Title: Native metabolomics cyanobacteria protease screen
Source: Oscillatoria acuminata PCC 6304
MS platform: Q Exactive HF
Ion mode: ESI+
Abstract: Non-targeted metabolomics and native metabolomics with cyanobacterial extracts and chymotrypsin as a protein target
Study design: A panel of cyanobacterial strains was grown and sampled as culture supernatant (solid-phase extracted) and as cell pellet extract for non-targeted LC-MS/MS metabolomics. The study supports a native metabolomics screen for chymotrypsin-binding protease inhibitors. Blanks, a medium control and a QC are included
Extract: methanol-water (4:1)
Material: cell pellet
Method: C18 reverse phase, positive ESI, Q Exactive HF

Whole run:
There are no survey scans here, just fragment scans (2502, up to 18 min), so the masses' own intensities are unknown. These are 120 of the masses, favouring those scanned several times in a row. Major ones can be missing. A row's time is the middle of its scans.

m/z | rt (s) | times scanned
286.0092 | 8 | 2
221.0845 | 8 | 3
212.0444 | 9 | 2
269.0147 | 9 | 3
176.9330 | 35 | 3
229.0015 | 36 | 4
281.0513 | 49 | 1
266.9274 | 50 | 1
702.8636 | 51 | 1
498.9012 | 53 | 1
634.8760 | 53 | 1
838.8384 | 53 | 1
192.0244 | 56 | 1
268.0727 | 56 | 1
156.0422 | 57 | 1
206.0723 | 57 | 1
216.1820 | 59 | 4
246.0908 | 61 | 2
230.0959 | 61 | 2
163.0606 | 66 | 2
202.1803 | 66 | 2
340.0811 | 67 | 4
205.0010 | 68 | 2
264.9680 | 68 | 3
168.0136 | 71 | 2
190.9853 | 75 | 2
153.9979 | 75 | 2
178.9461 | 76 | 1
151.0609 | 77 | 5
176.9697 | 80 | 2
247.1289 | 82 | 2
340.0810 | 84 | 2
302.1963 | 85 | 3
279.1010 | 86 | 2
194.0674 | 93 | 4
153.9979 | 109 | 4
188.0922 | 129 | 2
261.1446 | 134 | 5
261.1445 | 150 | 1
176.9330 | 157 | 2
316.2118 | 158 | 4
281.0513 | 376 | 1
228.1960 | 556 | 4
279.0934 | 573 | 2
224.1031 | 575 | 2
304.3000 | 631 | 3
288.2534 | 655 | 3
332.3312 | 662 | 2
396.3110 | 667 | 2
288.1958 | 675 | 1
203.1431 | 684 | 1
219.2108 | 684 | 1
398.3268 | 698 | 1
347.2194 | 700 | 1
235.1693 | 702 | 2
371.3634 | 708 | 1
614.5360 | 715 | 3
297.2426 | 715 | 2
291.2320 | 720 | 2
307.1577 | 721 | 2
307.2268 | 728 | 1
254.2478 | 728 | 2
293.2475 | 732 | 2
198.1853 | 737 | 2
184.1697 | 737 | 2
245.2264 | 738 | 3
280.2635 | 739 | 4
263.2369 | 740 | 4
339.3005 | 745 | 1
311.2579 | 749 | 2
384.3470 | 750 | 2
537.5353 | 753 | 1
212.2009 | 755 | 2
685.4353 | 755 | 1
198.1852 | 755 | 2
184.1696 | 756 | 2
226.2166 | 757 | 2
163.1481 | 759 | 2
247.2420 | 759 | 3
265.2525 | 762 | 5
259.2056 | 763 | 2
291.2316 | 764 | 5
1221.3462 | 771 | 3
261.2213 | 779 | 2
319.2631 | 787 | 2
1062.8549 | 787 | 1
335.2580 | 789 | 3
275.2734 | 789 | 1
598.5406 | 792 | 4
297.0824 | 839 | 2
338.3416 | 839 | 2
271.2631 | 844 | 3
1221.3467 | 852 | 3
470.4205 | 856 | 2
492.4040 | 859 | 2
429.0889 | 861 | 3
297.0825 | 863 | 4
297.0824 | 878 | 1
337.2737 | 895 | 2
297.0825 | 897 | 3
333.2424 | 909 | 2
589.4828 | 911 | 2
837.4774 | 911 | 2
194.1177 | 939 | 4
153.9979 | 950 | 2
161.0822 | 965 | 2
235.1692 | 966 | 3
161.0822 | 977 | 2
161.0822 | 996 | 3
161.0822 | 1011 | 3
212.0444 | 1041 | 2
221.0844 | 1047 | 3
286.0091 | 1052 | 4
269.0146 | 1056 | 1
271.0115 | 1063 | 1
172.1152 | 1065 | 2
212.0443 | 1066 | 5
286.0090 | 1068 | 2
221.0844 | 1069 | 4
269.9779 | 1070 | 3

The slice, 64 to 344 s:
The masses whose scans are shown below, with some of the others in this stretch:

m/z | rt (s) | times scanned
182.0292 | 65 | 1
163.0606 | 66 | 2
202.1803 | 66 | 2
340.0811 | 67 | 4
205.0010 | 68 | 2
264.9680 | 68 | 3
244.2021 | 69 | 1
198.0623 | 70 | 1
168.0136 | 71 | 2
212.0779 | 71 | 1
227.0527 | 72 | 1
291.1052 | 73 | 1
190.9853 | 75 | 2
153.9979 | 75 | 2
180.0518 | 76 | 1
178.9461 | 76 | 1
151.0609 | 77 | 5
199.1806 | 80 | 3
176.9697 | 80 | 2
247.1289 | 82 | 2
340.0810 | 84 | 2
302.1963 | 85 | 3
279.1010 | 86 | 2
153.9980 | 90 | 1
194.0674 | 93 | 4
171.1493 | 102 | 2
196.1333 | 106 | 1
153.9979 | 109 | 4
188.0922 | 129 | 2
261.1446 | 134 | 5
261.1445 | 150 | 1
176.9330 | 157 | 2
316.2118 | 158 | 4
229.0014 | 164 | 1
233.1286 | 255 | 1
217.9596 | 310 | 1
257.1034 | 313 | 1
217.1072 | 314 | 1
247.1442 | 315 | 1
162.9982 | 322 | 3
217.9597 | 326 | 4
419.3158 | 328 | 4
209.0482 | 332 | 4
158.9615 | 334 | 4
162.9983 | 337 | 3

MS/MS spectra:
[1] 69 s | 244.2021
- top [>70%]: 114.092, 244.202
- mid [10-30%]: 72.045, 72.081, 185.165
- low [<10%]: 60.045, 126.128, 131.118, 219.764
The ion is C12H26N3O2+. Likely class: Carboxylic acids and derivatives.
Assigned peaks: 244.202 C12H26N3O2+ (precursor); 185.165 C10H21N2O+ (loss of C2H5NO); 131.118 C6H15N2O+ (loss of C6H11NO); 126.128 C8H16N+ (loss of C4H10N2O2); 114.092 C6H12NO+ (loss of C6H14N2O); 72.081 C4H10N+ (loss of C8H16N2O2); 72.045 C3H6NO+ (loss of C9H20N2O)

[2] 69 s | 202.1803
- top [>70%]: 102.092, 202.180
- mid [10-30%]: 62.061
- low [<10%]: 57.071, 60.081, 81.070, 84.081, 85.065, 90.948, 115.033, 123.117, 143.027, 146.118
[M+H]+ of 4-Hydroxy-1-(2-hydroxyethyl)-2,2,6,6-tetramethylpiperidine (C11H23NO2); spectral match. C1C(O)CC(C)(C)N(CCO)C1(C)C Regioisomers cannot be ruled out by MS2.
Assigned peaks: 202.180 C11H24NO2+ (precursor); 146.118 C7H16NO2+ (loss of C4H8); 123.117 C9H15+; 102.092 C5H12NO+ (loss of C6H12O); 85.065 C5H9O+ (loss of C6H15NO); 84.081 C5H10N+ tetrahydropyridinium (piperidine type); 81.070 C6H9+; 62.061 C2H8NO+ (loss of C9H16O); 57.071 C4H9+ (loss of C7H15NO2)

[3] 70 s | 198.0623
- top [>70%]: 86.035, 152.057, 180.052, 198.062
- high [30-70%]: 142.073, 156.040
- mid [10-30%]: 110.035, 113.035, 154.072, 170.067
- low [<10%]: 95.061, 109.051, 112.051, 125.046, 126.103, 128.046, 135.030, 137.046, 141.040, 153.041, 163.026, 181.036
The ion is C6H8N5O3+.
Chance of each structure for C6H7N5O3 [M+H]+: CN1C(=O)NC2=NNC=NC2(O)C1=O, p=0.21; Nc1nc2c(c(=O)[nH]1)NC(=O)C(O)N2 (in silico), p=0.07; 2-amino-4-hydroxy-9-methyl-1H-purine-6,8-dione, CN1C(=O)N=C2C(=O)NC(N)=NC21O, p=0.04; none of these, p=0.68
Assigned peaks: 198.062 C6H8N5O3+ (precursor); 181.036 C6H5N4O3+ (loss of NH3); 180.052 C6H6N5O2+ (loss of H2O); 170.067 C5H8N5O2+ (loss of CO); 156.040 C5H6N3O3+ (loss of CH2N2); 154.072 C5H8N5O+ (loss of CO2); 153.041 C5H5N4O2+ (loss of CH3NO); 152.057 C5H6N5O+ (loss of CH2O2); 141.040 C4H5N4O2+ (loss of C2H3NO); 137.046 C5H5N4O+ (loss of CH3NO2); 128.046 C4H6N3O2+ (loss of C2H2N2O); 125.046 C4H5N4O+ (loss of C2H3NO2); 113.035 C4H5N2O2+ (loss of C2H3N3O); 110.035 C4H4N3O+ (loss of C2H4N2O2)

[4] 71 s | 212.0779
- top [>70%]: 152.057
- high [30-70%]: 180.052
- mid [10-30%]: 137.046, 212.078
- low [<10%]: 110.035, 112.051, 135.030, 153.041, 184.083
C7H10N5O3+; most likely C7H9N5O3 as [M+H]+. No structure assigned.
Assigned peaks: 212.078 C7H10N5O3+ (precursor); 184.083 C6H10N5O2+ (loss of CO); 180.052 C6H6N5O2+ (loss of CH4O); 153.041 C5H5N4O2+ (loss of C2H5NO); 152.057 C5H6N5O+ (loss of C2H4O2); 137.046 C5H5N4O+ (loss of C2H5NO2); 135.030 C5H3N4O+ (loss of C2H7NO2); 110.035 C4H4N3O+ (loss of C3H6N2O2)

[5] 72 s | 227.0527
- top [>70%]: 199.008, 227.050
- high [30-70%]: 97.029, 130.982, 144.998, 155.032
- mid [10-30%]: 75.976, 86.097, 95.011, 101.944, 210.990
Neutral losses: C5H8O4 to 95.011. Small ions: 97.029 C5H5O2+. No confident formula. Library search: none.

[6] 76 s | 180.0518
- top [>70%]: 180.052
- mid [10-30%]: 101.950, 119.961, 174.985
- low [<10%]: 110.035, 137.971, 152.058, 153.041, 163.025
The ion is C6H6N5O2+.

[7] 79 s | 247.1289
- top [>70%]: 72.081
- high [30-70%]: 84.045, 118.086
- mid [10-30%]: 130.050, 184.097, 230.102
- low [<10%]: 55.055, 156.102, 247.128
Likely gamma-glutamylvaline, CC(C)C(NC(=O)CCC(N)C(=O)O)C(=O)O (C10H18N2O5, [M+H]+).
Chance of each structure for C10H18N2O5 [M+H]+: gamma-glutamylvaline, CC(C)C(NC(=O)CCC(N)C(=O)O)C(=O)O, p=0.71; 2-amino-5-[[(1S)-1-carboxybutyl]amino]-5-oxopentanoic acid, CCCC(NC(=O)CCC(N)C(=O)O)C(=O)O, p=0.04; none of these, p=0.25
Assigned peaks: 247.128 C10H19N2O5+ (precursor); 230.102 C10H16NO5+ (loss of NH3); 184.097 C9H14NO3+ (loss of CH5NO2); 156.102 C8H14NO2+ (loss of C2H5NO3); 130.050 C5H8NO3+ (loss of C5H11NO2); 118.086 C5H12NO2+ (loss of C5H7NO3); 84.045 C4H6NO+ (loss of C6H13NO4); 72.081 C4H10N+ valine immonium

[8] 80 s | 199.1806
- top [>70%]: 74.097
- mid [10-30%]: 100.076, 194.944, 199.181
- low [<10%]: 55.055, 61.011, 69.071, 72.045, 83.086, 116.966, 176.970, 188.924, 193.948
C11H23N2O+; most likely C11H22N2O as [M+H]+. No structure assigned. Likely class: Organic carbonic acids and derivatives.
Chance of each structure for C11H22N2O [M+H]+: 3-cyclohexyl-1,1-diethylurea, CCN(CC)C(=O)NC1CCCCC1, p=0.20; none of these, p=0.80
Assigned peaks: 199.181 C11H23N2O+ (precursor); 100.076 C5H10NO+ (loss of C6H13N); 83.086 C6H11+ (loss of C5H12N2O); 74.097 C4H12N+ (loss of C7H11NO); 72.045 C3H6NO+ (loss of C8H17N); 55.055 C4H7+ (loss of C7H16N2O)

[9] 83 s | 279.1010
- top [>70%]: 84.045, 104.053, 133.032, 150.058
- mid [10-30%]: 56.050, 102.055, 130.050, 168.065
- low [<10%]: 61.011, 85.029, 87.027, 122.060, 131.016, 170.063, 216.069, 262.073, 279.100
[M+H]+, C10H18N2O5S, C(CCSC)(N=C(O)CCC(N)C(=O)O)C(=O)O, gamma-Glutamylmethionine [level 2] No standard was run, so an isomer is possible.
Assigned peaks: 279.100 C10H19N2O5S+ (precursor); 216.069 C9H14NO3S+ (loss of CH5NO2); 170.063 C8H12NOS+ (loss of C2H7NO4); 168.065 C8H10NO3+; 150.058 C5H12NO2S+ (loss of C5H7NO3); 133.032 C5H9O2S+ (loss of C5H10N2O3); 131.016 C5H7O2S+ (loss of C5H12N2O3); 130.050 C5H8NO3+ (loss of C5H11NO2S); 122.060 C7H8NO+; 104.053 C4H10NS+ (loss of C6H9NO5); 102.055 C4H8NO2+ (loss of C6H11NO3S); 87.027 C4H7S+ (loss of C6H12N2O5); 85.029 C4H5O2+ (loss of C6H14N2O3S); 84.045 C4H6NO+ (loss of C6H13NO4S); 61.011 C2H5S+; 56.050 C3H6N+

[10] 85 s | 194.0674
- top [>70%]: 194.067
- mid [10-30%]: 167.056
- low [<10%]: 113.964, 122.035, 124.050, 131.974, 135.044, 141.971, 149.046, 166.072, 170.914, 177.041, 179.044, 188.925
C7H8N5O2+; most likely C7H7N5O2 as [M+H]+. No structure assigned.
Chance of each structure for C7H7N5O2 [M+H]+: 6-(hydroxymethyl)-2-imino-1H-pteridin-4-ol, N=c1nc(O)c2nc(CO)cnc2[nH]1, p=0.43; 2-amino-3-methyl-5H-pteridine-4,6-dione, Cn1c(N)nc2ncc(=O)[nH]c2c1=O, p=0.08; 2-amino-7-methyl-3,5-dihydropteridine-4,6-dione, Cc1nc2[nH]c(=N)nc(O)c2[nH]c1=O, p=0.05; 2-amino-3-methyl-8H-pteridine-4,7-dione, Cn1c(N)nc2[nH]c(=O)cnc2c1=O, p=0.03; none of these, p=0.41
Assigned peaks: 194.067 C7H8N5O2+ (precursor); 177.041 C7H5N4O2+ (loss of NH3); 167.056 C6H7N4O2+ (loss of HCN); 166.072 C6H8N5O+ (loss of CO); 149.046 C6H5N4O+ (loss of CH3NO); 135.044 C6H5N3O+•; 122.035 C5H4N3O+ (loss of C2H4N2O)

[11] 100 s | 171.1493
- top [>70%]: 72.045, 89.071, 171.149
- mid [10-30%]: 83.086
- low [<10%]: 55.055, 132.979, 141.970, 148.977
C9H19N2O+; most likely C9H18N2O as [M+H]+. No structure assigned.
Chance of each structure for C9H18N2O [M+H]+: 3-Cyclohexyl-1,1-dimethylurea, CN(C)C(=O)NC1CCCCC1, p=0.28; none of these, p=0.72
Assigned peaks: 171.149 C9H19N2O+ (precursor); 89.071 C3H9N2O+ (loss of C6H10); 83.086 C6H11+ (loss of C3H8N2O); 72.045 C3H6NO+ (loss of C6H13N); 55.055 C4H7+ (loss of C5H12N2O)

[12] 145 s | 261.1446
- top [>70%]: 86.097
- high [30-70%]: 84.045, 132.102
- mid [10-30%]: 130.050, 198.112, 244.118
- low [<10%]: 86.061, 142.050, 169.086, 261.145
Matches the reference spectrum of gamma-Glutamylleucine. Formula C11H20N2O5, ion [M+H]+, structure OC(=O)C(N)CCC(=O)NC(CC(C)C)C(=O)O. A positional isomer or stereoisomer could give the same spectrum.
Assigned peaks: 261.145 C11H21N2O5+ (precursor); 244.118 C11H18NO5+ (loss of NH3); 198.112 C10H16NO3+ (loss of CH5NO2); 169.086 C9H13O3+ (loss of C2H8N2O2); 142.050 C6H8NO3+ (loss of C5H13NO2); 132.102 C6H14NO2+ (loss of C5H7NO3); 130.050 C5H8NO3+ (loss of C6H13NO2); 86.097 C5H12N+ (loss of C6H9NO5); 86.061 C4H8NO+ (loss of C7H13NO4); 84.045 C4H6NO+ (loss of C7H15NO4)

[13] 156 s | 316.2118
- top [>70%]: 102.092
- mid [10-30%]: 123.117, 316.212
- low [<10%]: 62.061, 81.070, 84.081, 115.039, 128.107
C16H30NO5+; most likely C16H29NO5 as [M+H]+. No structure assigned.
Chance of each structure for C16H29NO5 [M+H]+: COC(=O)CCC(=O)OCCN1C(C)(C)CC(O)CC1(C)C, p=0.11; CC1(C)CC(OC(=O)CCCC(=O)O)CC(C)(C)N1CCO (in silico), p=0.03; COC(=O)CCC(=O)OC1CC(C)(C)N(CCO)C(C)(C)C1 (in silico), p=0.03; none of these, p=0.83
Assigned peaks: 316.212 C16H30NO5+ (precursor); 123.117 C9H15+ (loss of C7H15NO5); 115.039 C5H7O3+; 102.092 C5H12NO+; 84.081 C5H10N+; 81.070 C6H9+; 62.061 C2H8NO+

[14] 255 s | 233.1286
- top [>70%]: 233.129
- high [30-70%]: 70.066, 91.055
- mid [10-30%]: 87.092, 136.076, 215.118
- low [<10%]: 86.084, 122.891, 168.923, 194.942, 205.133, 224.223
C13H17N2O2+; most likely C13H16N2O2 as [M+H]+. No structure assigned.
Chance of each structure for C13H16N2O2 [M+H]+: N-(2-oxopiperidin-3-yl)-2-phenylacetamide, O=C(Cc1ccccc1)NC1CCCNC1=O, p=0.21; none of these, p=0.79
Assigned peaks: 233.129 C13H17N2O2+ (precursor); 215.118 C13H15N2O+ (loss of H2O); 136.076 C8H10NO+ (loss of C5H7NO); 91.055 C7H7+ (loss of C6H10N2O2); 87.092 C4H11N2+ (loss of C9H6O2); 70.066 C4H8N+ (loss of C9H9NO2)

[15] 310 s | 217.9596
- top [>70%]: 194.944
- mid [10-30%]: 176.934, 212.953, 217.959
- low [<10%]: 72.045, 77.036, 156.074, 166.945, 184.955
Likely inorganic or metal-containing ion.

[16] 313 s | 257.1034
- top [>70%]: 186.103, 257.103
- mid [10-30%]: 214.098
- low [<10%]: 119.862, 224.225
C13H13N4O2+; most likely C13H12N4O2 as [M+H]+. No structure assigned. Likely class: Pteridines and derivatives.
Chance of each structure for C13H12N4O2 [M+H]+: Lumiflavin, Cc1cc2nc3c(O)nc(=O)nc-3n(C)c2cc1C, p=0.18; 8,9,10-trimethylbenzo[g]pteridine-2,4-dione, Cc1ccc2nc3c(=O)[nH]c(=O)nc-3n(C)c2c1C, p=0.03; none of these, p=0.79
Assigned peaks: 257.103 C13H13N4O2+ (precursor); 214.098 C12H12N3O+ (loss of HNCO); 186.103 C11H12N3+ (loss of C2HNO2)

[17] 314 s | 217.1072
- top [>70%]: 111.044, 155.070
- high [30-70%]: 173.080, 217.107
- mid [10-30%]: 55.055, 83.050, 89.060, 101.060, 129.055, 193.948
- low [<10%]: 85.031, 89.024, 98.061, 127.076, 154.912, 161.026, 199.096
[M+H]+ of C10H16O5; best candidate, uncertain: Lactone G (AA-DEG), O=C1CCCCC(=O)OCCOCCO1.
Chance of each structure for C10H16O5 [M+H]+: Lactone G (AA-DEG), O=C1CCCCC(=O)OCCOCCO1, p=0.61; none of these, p=0.39
Assigned peaks: 217.107 C10H17O5+ (precursor); 199.096 C10H15O4+ (loss of H2O); 173.080 C8H13O4+ (loss of C2H4O); 155.070 C8H11O3+ (loss of C2H6O2); 129.055 C6H9O3+ (loss of C4H8O2); 127.076 C7H11O2+ (loss of C3H6O3); 111.044 C6H7O2+ (loss of C4H10O3); 101.060 C5H9O2+ (loss of C5H8O3); 89.060 C4H9O2+ (loss of C6H8O3); 89.024 C3H5O3+ (loss of C7H12O2); 83.050 C5H7O+ (loss of C5H10O4); 55.055 C4H7+ (loss of C6H10O5)

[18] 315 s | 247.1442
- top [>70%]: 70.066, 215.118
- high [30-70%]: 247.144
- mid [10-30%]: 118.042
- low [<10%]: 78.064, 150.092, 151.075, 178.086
The ion is C14H19N2O2+.
Assigned peaks: 247.144 C14H19N2O2+ (precursor); 215.118 C13H15N2O+ (loss of CH4O); 151.075 C9H11O2+ (loss of C5H8N2); 150.092 C9H12NO+ (loss of C5H7NO); 118.042 C8H6O+•; 70.066 C4H8N+ (loss of C10H11NO2)

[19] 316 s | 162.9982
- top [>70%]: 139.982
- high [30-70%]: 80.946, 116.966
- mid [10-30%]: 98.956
Likely inorganic or metal-containing ion.

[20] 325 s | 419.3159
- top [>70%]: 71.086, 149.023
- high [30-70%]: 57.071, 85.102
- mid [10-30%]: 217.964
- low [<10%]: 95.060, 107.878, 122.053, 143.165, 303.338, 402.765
Candidate ion formulas, none certain: C26H43O4+ 0.87. Top candidate: [M+H]+ of C26H42O4. Under C26H43O4+: peaks explained: 149.023 C8H5O3+, 85.102 C6H13+, 71.086 C5H11+, 57.071 C4H9+. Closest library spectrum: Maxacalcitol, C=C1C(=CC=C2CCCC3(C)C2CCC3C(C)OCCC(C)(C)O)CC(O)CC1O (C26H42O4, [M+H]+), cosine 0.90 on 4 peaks; too weak to name it.

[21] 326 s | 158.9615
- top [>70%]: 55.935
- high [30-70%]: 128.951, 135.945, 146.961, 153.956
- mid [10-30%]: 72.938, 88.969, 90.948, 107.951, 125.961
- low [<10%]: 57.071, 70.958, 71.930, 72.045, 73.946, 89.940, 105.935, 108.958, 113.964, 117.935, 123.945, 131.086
Likely salt cluster ion.

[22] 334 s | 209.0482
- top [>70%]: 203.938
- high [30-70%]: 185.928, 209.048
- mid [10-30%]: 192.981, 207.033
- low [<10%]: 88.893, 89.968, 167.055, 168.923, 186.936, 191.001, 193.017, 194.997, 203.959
Likely inorganic or metal-containing ion. A better scan would help confirm this.

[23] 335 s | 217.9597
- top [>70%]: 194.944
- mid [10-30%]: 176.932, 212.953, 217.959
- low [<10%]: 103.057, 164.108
Likely inorganic or metal-containing ion.

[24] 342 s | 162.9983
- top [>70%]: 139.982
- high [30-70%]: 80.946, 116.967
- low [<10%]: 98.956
Likely inorganic or metal-containing ion.

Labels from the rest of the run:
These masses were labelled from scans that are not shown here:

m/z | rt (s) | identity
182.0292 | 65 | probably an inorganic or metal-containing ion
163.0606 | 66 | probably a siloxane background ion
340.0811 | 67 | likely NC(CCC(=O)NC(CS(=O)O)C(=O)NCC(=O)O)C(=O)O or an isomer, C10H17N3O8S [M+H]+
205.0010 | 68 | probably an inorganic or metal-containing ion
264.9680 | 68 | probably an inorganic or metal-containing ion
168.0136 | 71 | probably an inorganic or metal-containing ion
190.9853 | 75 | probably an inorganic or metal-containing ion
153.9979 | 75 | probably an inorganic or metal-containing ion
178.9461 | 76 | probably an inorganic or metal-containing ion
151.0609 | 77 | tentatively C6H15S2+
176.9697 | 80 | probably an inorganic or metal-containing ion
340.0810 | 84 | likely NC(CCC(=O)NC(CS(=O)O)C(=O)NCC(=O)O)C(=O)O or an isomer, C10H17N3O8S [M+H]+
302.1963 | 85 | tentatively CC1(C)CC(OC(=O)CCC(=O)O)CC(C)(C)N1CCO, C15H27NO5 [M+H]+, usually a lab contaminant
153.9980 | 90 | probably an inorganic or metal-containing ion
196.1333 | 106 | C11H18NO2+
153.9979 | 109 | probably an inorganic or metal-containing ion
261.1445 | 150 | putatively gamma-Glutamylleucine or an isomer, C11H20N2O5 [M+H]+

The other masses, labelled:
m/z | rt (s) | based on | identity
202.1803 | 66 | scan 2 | putatively 4-Hydroxy-1-(2-hydroxyethyl)-2,2,6,6-tetramethylpiperidine, C11H23NO2 [M+H]+, usually a lab contaminant
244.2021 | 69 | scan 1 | C12H26N3O2+
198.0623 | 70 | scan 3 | C6H8N5O3+
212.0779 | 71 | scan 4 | probably C7H9N5O3 [M+H]+
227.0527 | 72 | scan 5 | unknown
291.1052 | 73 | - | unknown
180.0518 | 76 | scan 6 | probably C6H6N5O2+
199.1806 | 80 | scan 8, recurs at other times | probably C11H22N2O [M+H]+ (perhaps background, or a peak's tail)
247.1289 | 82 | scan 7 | likely gamma-glutamylvaline, C10H18N2O5 [M+H]+
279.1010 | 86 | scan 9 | putatively gamma-Glutamylmethionine, C10H18N2O5S [M+H]+
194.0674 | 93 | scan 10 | probably C7H7N5O2 [M+H]+
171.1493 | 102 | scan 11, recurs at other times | probably C9H18N2O [M+H]+ (perhaps background, or a peak's tail)
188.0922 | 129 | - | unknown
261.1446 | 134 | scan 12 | putatively gamma-Glutamylleucine or an isomer, C11H20N2O5 [M+H]+
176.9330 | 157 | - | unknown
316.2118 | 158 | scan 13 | probably C16H29NO5 [M+H]+
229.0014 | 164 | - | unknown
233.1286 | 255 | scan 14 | probably C13H16N2O2 [M+H]+
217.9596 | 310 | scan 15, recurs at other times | probably an inorganic or metal-containing ion (perhaps background, or a peak's tail)
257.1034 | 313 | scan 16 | probably C13H12N4O2 [M+H]+
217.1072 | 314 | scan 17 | tentatively Lactone G (AA-DEG), C10H16O5 [M+H]+, usually a lab contaminant
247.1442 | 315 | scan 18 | C14H19N2O2+
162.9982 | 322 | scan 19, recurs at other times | probably an inorganic or metal-containing ion (perhaps background, or a peak's tail)
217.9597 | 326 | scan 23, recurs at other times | probably an inorganic or metal-containing ion (perhaps background, or a peak's tail)
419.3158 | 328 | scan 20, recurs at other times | unknown (perhaps background, or a peak's tail)
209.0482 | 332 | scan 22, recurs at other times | probably an inorganic or metal-containing ion (perhaps background, or a peak's tail)
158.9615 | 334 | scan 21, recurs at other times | probably a salt cluster ion (perhaps background, or a peak's tail)
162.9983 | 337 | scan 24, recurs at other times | probably an inorganic or metal-containing ion (perhaps background, or a peak's tail)